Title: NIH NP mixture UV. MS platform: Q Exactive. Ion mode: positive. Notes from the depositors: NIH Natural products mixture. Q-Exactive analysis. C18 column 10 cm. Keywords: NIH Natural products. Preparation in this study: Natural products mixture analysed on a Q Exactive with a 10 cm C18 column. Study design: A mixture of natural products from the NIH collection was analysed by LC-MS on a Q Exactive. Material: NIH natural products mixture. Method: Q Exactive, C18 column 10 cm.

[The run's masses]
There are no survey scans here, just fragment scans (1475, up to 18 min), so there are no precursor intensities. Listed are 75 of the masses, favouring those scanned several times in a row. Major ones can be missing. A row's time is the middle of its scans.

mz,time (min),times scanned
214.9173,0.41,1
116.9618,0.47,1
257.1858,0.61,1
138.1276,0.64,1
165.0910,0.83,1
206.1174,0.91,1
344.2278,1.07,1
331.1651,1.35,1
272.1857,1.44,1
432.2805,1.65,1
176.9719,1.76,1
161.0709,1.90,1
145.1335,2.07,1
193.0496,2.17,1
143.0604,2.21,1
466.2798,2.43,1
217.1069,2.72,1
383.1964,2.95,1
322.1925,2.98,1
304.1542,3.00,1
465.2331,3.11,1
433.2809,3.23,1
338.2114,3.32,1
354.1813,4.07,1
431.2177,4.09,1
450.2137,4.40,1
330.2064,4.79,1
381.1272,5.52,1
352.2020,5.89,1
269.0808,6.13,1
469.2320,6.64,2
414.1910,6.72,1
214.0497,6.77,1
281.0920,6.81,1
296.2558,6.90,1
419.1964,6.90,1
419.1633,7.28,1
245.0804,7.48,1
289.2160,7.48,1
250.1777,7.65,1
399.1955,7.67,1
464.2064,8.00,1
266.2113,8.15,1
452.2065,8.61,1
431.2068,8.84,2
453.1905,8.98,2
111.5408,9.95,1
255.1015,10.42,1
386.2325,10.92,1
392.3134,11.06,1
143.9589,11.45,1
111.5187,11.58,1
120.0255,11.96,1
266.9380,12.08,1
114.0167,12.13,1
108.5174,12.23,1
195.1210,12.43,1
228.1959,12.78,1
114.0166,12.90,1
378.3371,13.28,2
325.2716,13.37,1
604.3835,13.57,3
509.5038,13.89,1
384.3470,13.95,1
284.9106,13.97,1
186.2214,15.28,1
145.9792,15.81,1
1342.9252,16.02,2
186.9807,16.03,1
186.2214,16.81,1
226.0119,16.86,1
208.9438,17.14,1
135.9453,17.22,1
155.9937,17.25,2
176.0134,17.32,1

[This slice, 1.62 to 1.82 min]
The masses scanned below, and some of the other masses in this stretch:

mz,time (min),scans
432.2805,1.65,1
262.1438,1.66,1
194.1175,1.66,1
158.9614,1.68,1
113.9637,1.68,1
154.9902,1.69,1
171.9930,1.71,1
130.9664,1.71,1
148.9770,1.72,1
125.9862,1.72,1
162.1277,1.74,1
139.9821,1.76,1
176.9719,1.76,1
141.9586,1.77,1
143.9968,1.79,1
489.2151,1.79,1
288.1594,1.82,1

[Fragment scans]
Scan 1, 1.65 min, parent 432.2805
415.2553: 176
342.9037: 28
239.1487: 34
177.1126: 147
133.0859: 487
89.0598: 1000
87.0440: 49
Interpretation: Likely Nonaethylene glycol, OCCOCCOCCOCCOCCOCCOCCOCCOCCO (C18H38O10, [M+NH4]+). (p = 0.88).
Chance of each structure for C18H38O10 [M+NH4]+:
  Nonaethylene glycol, OCCOCCOCCOCCOCCOCCOCCOCCOCCO 0.88
  none of these 0.12
Annotated peaks:
  87.0440: C4H7O2+
  89.0598: C4H9O2+ (piece *CCOCCO)
  133.0859: C6H13O3+ (piece *CCOCCOCCO)
  177.1126: C8H17O4+ (piece *CCOCCOCCOCCO)

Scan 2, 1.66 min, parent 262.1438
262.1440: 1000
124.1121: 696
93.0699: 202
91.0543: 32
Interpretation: Ion formula C15H20NO3+; adduct and structure open. (p = 1.00).
Annotated peaks:
  91.0543: C7H7+
  93.0699: C7H9+
  124.1121: C8H14N+
  262.1440: C15H20NO3+ (precursor)

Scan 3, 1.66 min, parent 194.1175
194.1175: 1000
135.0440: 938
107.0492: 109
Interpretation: Ion formula C11H16NO2+; adduct and structure open. (p = 0.99).
Annotated peaks:
  107.0492: C7H7O+ (loss of C4H9NO)
  135.0440: C8H7O2+ (loss of C3H9N)
  194.1175: C11H16NO2+ (precursor)

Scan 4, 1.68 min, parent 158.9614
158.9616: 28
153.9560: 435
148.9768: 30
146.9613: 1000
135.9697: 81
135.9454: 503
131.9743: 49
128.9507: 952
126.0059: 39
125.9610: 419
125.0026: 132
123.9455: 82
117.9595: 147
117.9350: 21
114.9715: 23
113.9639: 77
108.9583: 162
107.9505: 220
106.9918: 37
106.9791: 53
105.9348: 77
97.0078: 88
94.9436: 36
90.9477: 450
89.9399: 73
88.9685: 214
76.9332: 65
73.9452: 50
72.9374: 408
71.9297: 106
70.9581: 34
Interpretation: Likely salt cluster ion. (p = 0.80)

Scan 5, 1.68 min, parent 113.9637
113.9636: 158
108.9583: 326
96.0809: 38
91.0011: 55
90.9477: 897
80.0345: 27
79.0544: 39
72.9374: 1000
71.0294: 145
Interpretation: Probably not a sample metabolite as such: iron adduct ion, FeC2H4NO+. (p = 0.97)

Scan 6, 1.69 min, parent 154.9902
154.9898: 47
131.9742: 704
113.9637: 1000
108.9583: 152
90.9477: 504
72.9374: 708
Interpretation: Likely inorganic or metal-containing ion. (p = 0.80)

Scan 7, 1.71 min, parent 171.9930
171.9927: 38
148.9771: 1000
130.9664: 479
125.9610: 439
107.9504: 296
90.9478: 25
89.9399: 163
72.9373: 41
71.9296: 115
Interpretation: Likely inorganic or metal-containing ion. (p = 0.80)

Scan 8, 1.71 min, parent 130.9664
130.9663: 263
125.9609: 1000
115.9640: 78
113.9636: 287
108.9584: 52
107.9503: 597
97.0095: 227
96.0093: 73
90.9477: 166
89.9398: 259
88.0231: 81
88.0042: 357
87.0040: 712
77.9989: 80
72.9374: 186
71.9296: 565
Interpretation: Probably not a sample metabolite as such: iron adduct ion, FeC2H5NO2+. (p = 0.97)

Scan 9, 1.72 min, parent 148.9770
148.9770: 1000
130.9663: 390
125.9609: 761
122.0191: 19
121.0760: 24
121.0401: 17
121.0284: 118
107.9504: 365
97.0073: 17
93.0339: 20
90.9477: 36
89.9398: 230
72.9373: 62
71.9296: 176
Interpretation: Likely inorganic or metal-containing ion. (p = 0.80)

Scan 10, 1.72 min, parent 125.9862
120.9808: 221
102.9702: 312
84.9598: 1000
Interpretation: Probably not a sample metabolite as such: calcium adduct ion, CaC3H4NO2+. (p = 0.65)

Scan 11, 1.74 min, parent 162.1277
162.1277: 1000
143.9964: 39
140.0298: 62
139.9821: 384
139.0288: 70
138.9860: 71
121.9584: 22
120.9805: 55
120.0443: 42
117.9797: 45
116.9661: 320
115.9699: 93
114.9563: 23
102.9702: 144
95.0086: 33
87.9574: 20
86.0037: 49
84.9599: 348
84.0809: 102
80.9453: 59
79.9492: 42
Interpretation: Likely inorganic or metal-containing ion. (p = 0.80)

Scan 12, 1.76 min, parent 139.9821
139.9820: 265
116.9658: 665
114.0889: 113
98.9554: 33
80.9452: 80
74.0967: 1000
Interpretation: Likely inorganic or metal-containing ion. (p = 0.80)

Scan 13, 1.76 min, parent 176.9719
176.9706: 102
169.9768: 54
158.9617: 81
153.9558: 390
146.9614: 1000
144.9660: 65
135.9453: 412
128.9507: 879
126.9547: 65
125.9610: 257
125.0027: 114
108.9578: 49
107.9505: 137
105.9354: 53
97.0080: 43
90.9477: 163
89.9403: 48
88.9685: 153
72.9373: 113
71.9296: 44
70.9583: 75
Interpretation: Likely inorganic or metal-containing ion. (p = 0.80)

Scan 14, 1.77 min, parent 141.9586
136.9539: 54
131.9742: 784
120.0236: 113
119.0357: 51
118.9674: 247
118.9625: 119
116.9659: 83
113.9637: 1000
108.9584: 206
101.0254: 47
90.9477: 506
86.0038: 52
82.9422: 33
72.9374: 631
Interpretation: Likely inorganic or metal-containing ion. (p = 0.80)

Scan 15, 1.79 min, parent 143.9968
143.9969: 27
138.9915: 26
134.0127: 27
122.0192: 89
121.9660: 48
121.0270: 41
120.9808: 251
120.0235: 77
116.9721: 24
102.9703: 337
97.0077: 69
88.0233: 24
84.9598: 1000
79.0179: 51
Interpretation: Likely inorganic or metal-containing ion. (p = 0.80)

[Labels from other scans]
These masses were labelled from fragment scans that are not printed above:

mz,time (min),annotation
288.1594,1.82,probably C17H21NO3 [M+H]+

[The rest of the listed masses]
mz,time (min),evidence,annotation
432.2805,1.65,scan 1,"likely Nonaethylene glycol, C18H38O10 [M+NH4]+, usually a lab contaminant"
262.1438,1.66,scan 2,C15H20NO3+
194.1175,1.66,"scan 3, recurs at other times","C11H16NO2+ (perhaps background, or a peak's tail)"
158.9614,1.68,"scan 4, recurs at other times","probably a salt cluster ion (perhaps background, or a peak's tail)"
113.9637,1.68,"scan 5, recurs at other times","probably an iron adduct ion (perhaps background, or a peak's tail)"
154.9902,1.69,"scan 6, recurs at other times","probably an inorganic or metal-containing ion (perhaps background, or a peak's tail)"
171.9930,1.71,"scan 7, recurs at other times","probably an inorganic or metal-containing ion (perhaps background, or a peak's tail)"
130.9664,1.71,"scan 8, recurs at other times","probably an iron adduct ion (perhaps background, or a peak's tail)"
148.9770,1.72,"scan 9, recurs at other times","probably an inorganic or metal-containing ion (perhaps background, or a peak's tail)"
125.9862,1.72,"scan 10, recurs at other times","probably a calcium adduct ion (perhaps background, or a peak's tail)"
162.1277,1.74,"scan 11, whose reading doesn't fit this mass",unknown
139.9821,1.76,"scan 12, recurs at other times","probably an inorganic or metal-containing ion (perhaps background, or a peak's tail)"
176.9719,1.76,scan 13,probably an inorganic or metal-containing ion
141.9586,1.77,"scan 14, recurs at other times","probably an inorganic or metal-containing ion (perhaps background, or a peak's tail)"
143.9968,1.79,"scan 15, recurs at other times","probably an inorganic or metal-containing ion (perhaps background, or a peak's tail)"
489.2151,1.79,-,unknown